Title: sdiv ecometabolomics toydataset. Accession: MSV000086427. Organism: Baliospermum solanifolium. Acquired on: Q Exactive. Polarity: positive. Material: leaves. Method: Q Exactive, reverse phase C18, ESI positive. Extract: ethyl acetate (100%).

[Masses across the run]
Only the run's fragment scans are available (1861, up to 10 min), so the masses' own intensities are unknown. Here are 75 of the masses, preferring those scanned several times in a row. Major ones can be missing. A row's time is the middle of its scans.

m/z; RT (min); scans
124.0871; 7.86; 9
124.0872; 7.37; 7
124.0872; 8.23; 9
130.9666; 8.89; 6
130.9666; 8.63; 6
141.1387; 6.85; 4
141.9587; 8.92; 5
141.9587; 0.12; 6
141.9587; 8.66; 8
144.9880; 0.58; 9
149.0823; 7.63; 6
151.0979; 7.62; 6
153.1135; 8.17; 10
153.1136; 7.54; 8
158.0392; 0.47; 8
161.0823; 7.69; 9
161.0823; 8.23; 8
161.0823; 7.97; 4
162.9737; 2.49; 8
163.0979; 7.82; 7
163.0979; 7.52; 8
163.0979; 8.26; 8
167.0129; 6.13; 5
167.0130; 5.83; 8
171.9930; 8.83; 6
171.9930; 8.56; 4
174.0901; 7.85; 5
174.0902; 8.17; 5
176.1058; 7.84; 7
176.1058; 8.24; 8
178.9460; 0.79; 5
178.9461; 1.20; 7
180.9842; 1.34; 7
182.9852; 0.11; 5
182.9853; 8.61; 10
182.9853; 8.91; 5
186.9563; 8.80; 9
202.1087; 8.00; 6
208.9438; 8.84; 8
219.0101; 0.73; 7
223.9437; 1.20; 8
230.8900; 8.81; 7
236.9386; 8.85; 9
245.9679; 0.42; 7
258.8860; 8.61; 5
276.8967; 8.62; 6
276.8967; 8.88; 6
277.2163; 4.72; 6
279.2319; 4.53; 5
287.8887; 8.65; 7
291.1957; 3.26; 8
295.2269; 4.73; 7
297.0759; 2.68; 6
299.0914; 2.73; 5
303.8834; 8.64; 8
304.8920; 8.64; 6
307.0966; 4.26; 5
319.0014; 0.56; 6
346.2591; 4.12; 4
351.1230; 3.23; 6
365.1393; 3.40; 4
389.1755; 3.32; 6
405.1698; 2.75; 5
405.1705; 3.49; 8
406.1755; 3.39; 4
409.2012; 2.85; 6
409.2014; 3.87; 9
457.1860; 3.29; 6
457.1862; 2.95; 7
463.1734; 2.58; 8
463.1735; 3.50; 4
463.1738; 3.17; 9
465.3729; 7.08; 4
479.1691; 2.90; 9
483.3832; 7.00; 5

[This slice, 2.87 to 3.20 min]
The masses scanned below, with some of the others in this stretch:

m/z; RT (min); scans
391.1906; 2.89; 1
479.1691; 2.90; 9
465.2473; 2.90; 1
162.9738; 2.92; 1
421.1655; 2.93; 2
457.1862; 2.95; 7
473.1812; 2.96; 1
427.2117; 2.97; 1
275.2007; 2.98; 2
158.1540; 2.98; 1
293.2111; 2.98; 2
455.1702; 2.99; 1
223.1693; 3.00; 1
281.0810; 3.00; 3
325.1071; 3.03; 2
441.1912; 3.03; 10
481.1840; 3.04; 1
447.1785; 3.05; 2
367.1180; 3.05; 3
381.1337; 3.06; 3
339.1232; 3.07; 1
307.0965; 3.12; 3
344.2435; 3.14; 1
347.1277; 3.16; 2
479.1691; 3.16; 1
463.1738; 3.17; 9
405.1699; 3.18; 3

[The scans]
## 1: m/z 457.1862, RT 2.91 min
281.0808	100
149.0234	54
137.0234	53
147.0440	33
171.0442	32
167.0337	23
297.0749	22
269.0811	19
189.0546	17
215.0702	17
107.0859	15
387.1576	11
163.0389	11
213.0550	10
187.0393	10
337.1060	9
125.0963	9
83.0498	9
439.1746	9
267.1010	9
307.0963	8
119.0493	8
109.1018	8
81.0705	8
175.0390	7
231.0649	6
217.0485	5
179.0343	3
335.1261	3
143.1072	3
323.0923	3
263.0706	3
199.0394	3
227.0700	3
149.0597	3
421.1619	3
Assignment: Ion C25H29O8+, likely [M+H]+ of C25H28O8; structure open.
Peak assignments: 281.0808 C17H13O4+ | 269.0811 C16H13O4+ | 215.0702 C13H11O3+ | 213.0550 C13H9O3+ | 189.0546 C11H9O3+ | 187.0393 C11H7O3+ | 175.0390 C10H7O3+ | 171.0442 C11H7O2+ | 167.0337 C8H7O4+ | 163.0389 C9H7O3+ | 149.0234 C8H5O3+ | 147.0440 C9H7O2+ | 137.0234 C7H5O3+ | 125.0963 C8H13O+ | 119.0493 C8H7O+ | 109.1018 C8H13+ | 107.0859 C8H11+ | 83.0498 C5H7O+ | 81.0705 C6H9+

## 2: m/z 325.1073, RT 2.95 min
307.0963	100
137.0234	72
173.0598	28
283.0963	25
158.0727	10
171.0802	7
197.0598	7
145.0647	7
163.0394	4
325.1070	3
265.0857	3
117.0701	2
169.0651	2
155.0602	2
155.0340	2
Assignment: Ion C19H17O5+, likely [M+H]+ of C19H16O5; structure open.

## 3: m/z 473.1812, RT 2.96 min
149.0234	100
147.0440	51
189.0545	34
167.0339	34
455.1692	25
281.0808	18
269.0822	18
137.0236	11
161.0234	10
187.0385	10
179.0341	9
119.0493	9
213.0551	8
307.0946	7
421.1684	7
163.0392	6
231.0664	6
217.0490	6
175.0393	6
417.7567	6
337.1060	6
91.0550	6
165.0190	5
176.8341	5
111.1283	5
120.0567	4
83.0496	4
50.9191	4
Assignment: Ion C25H29O9+, likely [M+H]+ of C25H28O9; structure open.
Peak assignments: 281.0808 C17H13O4+ | 269.0822 C16H13O4+ | 231.0664 C13H11O4+ | 213.0551 C13H9O3+ | 189.0545 C11H9O3+ | 179.0341 C9H7O4+ | 175.0393 C10H7O3+ | 167.0339 C8H7O4+ | 165.0190 C8H5O4+ | 163.0392 C9H7O3+ | 161.0234 C9H5O3+ | 149.0234 C8H5O3+ | 147.0440 C9H7O2+ | 137.0236 C7H5O3+ | 119.0493 C8H7O+ | 91.0550 C7H7+

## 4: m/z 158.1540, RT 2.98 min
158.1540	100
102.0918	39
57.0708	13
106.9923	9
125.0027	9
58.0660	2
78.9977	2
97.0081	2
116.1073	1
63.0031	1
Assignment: Ion C9H20NO+, likely [M+H]+ of C9H19NO; structure open.
Peak assignments: 158.1540 precursor | 102.0918 C5H12NO+ (loss of C4H8) | 58.0660 C3H8N+ | 57.0708 C4H9+

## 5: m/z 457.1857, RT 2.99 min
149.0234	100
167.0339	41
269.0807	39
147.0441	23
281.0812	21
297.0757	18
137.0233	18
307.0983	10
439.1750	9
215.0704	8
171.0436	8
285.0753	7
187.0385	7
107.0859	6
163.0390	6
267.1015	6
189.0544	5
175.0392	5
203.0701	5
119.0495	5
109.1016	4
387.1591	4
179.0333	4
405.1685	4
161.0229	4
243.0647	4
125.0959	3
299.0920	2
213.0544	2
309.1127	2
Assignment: Ion C25H29O8+, likely [M+H]+ of C25H28O8; structure open.
Peak assignments: 439.1750 C25H27O7+ (loss of H2O) | 307.0983 C19H15O4+ | 297.0757 C17H13O5+ | 281.0812 C17H13O4+ | 267.1015 C17H15O3+ | 215.0704 C13H11O3+ | 203.0701 C12H11O3+ | 189.0544 C11H9O3+ | 175.0392 C10H7O3+ | 167.0339 C8H7O4+ | 163.0390 C9H7O3+ | 161.0229 C9H5O3+ | 149.0234 C8H5O3+ | 147.0441 C9H7O2+ | 137.0233 C7H5O3+ | 119.0495 C8H7O+ | 109.1016 C8H13+ | 107.0859 C8H11+

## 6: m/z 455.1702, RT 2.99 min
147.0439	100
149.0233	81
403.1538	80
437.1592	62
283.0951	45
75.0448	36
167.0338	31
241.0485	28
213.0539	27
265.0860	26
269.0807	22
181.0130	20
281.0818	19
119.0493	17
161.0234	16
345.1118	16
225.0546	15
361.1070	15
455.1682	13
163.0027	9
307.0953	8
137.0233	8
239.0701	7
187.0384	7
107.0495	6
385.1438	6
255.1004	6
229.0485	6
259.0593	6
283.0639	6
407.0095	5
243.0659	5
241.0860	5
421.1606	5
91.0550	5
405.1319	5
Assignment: Elutes with scan 3, and together they fit one molecule, C25H28O9, as [M+H]+ there and [M+H-H2O]+ here. The ion is then C25H27O8+.
Peak assignments: 455.1682 precursor | 361.1070 C22H17O5+ | 281.0818 C17H13O4+ | 269.0807 C16H13O4+ | 265.0860 C17H13O3+ | 243.0659 C14H11O4+ | 241.0860 C15H13O3+ | 225.0546 C14H9O3+ | 181.0130 C8H5O5+ | 167.0338 C8H7O4+ | 161.0234 C9H5O3+ | 149.0233 C8H5O3+ | 147.0439 C9H7O2+ | 137.0233 C7H5O3+ | 119.0493 C8H7O+ | 107.0495 C7H7O+ | 91.0550 C7H7+ | 75.0448 C3H7O2+

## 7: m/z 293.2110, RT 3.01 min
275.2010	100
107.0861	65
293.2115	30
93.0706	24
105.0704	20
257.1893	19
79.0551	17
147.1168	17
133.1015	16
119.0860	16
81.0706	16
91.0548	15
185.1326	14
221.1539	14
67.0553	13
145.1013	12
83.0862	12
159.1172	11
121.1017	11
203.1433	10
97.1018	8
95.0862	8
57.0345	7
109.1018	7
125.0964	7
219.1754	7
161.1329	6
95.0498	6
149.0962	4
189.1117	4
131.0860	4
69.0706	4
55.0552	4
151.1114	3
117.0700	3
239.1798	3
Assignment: Ion formula C18H29O3+; adduct and structure open.
Peak assignments: 293.2115 precursor | 275.2010 C18H27O2+ (loss of H2O) | 221.1539 C14H21O2+ (loss of C4H8O) | 219.1754 C15H23O+ (loss of C3H6O2) | 203.1433 C14H19O+ (loss of C4H10O2) | 161.1329 C12H17+ | 159.1172 C12H15+ | 149.0962 C10H13O+ | 147.1168 C11H15+ | 145.1013 C11H13+ | 133.1015 C10H13+ | 125.0964 C8H13O+ | 121.1017 C9H13+ | 119.0860 C9H11+ | 109.1018 C8H13+ | 107.0861 C8H11+ | 105.0704 C8H9+ | 97.1018 C7H13+ | 95.0862 C7H11+ | 95.0498 C6H7O+ | 93.0706 C7H9+ | 91.0548 C7H7+ | 83.0862 C6H11+ | 81.0706 C6H9+ | 79.0551 C6H7+ | 67.0553 C5H7+ | 57.0345 C3H5O+

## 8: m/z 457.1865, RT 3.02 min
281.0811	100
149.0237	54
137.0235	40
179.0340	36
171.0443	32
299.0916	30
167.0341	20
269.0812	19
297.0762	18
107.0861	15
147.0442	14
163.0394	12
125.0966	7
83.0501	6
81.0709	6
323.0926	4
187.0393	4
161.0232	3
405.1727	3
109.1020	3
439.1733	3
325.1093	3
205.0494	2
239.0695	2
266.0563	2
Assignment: Ion formula C25H29O8+; adduct and structure open.
Peak assignments: 299.0916 C17H15O5+ | 297.0762 C17H13O5+ | 281.0811 C17H13O4+ | 269.0812 C16H13O4+ | 179.0340 C9H7O4+ | 171.0443 C11H7O2+ | 167.0341 C8H7O4+ | 163.0394 C9H7O3+ | 149.0237 C8H5O3+ | 147.0442 C9H7O2+ | 137.0235 C7H5O3+ | 125.0966 C8H13O+ | 107.0861 C8H11+ | 83.0501 C5H7O+ | 81.0709 C6H9+

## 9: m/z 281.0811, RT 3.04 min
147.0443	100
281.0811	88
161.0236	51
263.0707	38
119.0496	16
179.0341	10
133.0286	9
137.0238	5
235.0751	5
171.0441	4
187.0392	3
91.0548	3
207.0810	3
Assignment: Ion formula C17H13O4+; adduct and structure open. Likely class: Linear 1,3-diarylpropanoids.
Peak assignments: 281.0811 precursor | 263.0707 C17H11O3+ (loss of H2O) | 179.0341 C9H7O4+ | 161.0236 C9H5O3+ | 147.0443 C9H7O2+ | 137.0238 C7H5O3+ | 133.0286 C8H5O2+ | 119.0496 C8H7O+

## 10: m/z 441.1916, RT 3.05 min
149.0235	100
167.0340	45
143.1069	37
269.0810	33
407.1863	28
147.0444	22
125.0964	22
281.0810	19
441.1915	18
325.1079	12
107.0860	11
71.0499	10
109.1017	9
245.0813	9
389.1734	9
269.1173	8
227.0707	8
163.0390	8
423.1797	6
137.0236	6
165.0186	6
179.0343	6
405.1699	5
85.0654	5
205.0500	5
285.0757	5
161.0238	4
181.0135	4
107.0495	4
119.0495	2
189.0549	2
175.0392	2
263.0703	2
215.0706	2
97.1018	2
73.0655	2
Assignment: Ion C25H29O7+, likely [M+H]+ of C25H28O7; structure open.
Peak assignments: 441.1915 precursor | 405.1699 C25H25O5+ (loss of 2 H2O) | 325.1079 C19H17O5+ | 285.0757 C16H13O5+ | 281.0810 C17H13O4+ | 269.1173 C17H17O3+ | 269.0810 C16H13O4+ | 245.0813 C14H13O4+ | 227.0707 C14H11O3+ | 205.0500 C11H9O4+ | 179.0343 C9H7O4+ | 167.0340 C8H7O4+ | 165.0186 C8H5O4+ | 163.0390 C9H7O3+ | 161.0238 C9H5O3+ | 149.0235 C8H5O3+ | 147.0444 C9H7O2+ | 143.1069 C8H15O2+ | 137.0236 C7H5O3+ | 125.0964 C8H13O+ | 109.1017 C8H13+ | 107.0860 C8H11+ | 85.0654 C5H9O+ | 71.0499 C4H7O+

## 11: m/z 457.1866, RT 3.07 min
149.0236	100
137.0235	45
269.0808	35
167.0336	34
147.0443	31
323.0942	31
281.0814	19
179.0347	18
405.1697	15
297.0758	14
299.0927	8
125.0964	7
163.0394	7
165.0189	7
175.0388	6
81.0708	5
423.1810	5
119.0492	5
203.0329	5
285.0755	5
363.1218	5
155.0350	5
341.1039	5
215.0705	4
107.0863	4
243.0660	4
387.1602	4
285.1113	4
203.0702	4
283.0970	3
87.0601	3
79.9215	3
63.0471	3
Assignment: Ion C25H29O8+, likely [M+H]+ of C25H28O8; structure open.
Peak assignments: 341.1039 C19H17O6+ | 299.0927 C17H15O5+ | 297.0758 C17H13O5+ | 281.0814 C17H13O4+ | 269.0808 C16H13O4+ | 243.0660 C14H11O4+ | 215.0705 C13H11O3+ | 179.0347 C9H7O4+ | 175.0388 C10H7O3+ | 167.0336 C8H7O4+ | 165.0189 C8H5O4+ | 163.0394 C9H7O3+ | 155.0350 C7H7O4+ | 149.0236 C8H5O3+ | 147.0443 C9H7O2+ | 137.0235 C7H5O3+ | 125.0964 C8H13O+ | 119.0492 C8H7O+ | 107.0863 C8H11+ | 81.0708 C6H9+

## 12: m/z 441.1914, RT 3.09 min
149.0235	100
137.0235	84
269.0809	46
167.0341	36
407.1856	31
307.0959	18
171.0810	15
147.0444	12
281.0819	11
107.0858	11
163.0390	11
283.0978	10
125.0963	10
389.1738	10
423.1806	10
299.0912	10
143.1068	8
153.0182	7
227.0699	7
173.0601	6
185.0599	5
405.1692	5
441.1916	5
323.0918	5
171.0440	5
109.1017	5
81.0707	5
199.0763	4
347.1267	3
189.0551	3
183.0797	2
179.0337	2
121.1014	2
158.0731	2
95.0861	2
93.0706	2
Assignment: Ion C25H29O7+, likely [M+H]+ of C25H28O7; structure open.
Peak assignments: 441.1916 precursor | 423.1806 C25H27O6+ (loss of H2O) | 323.0918 C19H15O5+ | 283.0978 C17H15O4+ | 281.0819 C17H13O4+ | 269.0809 C16H13O4+ | 199.0763 C13H11O2+ | 185.0599 C12H9O2+ | 173.0601 C11H9O2+ | 171.0810 C12H11O+ | 171.0440 C11H7O2+ | 167.0341 C8H7O4+ | 163.0390 C9H7O3+ | 153.0182 C7H5O4+ | 149.0235 C8H5O3+ | 147.0444 C9H7O2+ | 143.1068 C8H15O2+ | 137.0235 C7H5O3+ | 125.0963 C8H13O+ | 109.1017 C8H13+ | 107.0858 C8H11+ | 81.0707 C6H9+

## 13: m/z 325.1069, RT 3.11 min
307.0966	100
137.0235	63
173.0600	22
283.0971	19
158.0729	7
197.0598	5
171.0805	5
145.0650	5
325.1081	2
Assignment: Ion C19H17O5+, likely [M+H]+ of C19H16O5; structure open.
Peak assignments: 325.1081 precursor | 307.0966 C19H15O4+ (loss of H2O) | 283.0971 C17H15O4+ (loss of C2H2O) | 197.0598 C13H9O2+ | 173.0600 C11H9O2+ | 171.0805 C12H11O+ | 145.0650 C10H9O+ | 137.0235 C7H5O3+

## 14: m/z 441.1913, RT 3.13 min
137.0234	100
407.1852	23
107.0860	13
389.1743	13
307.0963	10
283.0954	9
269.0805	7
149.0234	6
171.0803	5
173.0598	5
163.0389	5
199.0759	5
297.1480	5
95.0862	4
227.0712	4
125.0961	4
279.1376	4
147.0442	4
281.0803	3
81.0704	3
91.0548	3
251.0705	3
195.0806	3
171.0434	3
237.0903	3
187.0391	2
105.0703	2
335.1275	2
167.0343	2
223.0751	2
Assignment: Tentative composition C25H29O7+.
Peak assignments: 227.0712 C14H11O3+ | 199.0759 C13H11O2+ | 173.0598 C11H9O2+ | 171.0803 C12H11O+ | 163.0389 C9H7O3+ | 149.0234 C8H5O3+ | 137.0234 C7H5O3+ | 125.0961 C8H13O+ | 107.0860 C8H11+ | 95.0862 C7H11+

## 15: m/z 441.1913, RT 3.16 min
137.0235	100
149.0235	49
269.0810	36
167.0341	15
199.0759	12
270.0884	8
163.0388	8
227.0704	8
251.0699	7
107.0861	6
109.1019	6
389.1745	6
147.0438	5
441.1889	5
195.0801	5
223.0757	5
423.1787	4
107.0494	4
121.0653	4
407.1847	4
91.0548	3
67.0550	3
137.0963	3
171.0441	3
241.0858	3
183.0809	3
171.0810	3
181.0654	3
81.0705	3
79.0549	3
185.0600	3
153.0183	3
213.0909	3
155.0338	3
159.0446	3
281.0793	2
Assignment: Ion C25H29O7+, likely [M+H]+ of C25H28O7; structure open.
Peak assignments: 441.1889 precursor | 269.0810 C16H13O4+ | 227.0704 C14H11O3+ | 223.0757 C15H11O2+ | 199.0759 C13H11O2+ | 195.0801 C14H11O+ | 167.0341 C8H7O4+ | 163.0388 C9H7O3+ | 149.0235 C8H5O3+ | 147.0438 C9H7O2+ | 137.0235 C7H5O3+ | 109.1019 C8H13+ | 107.0861 C8H11+ | 107.0494 C7H7O+

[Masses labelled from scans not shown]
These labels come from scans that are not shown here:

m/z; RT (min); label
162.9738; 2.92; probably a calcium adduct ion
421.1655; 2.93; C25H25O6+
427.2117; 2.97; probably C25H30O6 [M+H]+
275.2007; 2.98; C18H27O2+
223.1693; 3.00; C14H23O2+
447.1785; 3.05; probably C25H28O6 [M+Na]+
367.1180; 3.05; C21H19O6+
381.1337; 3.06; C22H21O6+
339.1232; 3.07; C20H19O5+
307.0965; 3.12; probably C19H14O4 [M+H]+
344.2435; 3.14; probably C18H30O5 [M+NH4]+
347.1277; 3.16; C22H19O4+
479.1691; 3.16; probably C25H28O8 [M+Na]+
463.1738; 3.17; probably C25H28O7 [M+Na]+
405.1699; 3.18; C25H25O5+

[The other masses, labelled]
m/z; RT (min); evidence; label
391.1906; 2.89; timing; probably [M+H-2H2O]+ of the molecule that gives 427.2117 (C25H30O6)
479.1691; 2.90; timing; probably [M+Na]+ of the molecule that gives 457.1862 (C25H28O8)
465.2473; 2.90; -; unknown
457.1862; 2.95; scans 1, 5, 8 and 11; probably C25H28O8 [M+H]+
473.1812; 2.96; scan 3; probably C25H28O9 [M+H]+
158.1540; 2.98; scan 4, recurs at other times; probably C9H19NO [M+H]+ (perhaps background, or a peak's tail)
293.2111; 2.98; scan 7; C18H29O3+
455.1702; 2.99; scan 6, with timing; probably [M+H-H2O]+ of the molecule that gives 473.1812 (C25H28O9)
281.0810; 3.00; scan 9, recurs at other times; C17H13O4+ (perhaps background, or a peak's tail)
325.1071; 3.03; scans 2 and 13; probably C19H16O5 [M+H]+
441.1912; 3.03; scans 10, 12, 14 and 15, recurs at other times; probably C25H28O7 [M+H]+ (perhaps background, or a peak's tail)
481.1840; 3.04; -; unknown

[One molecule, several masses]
- At 2.95 min, 2 masses probably come from one molecule, C25H28O8: 457.1862 [M+H]+ and 479.1691 [M+Na]+.
- At 2.96 min, 2 masses probably come from one molecule, C25H28O9: 473.1812 [M+H]+ and 455.1702 [M+H-H2O]+.
- At 2.97 min, 2 masses probably come from one molecule, C25H30O6: 427.2117 [M+H]+ and 391.1906 [M+H-2H2O]+.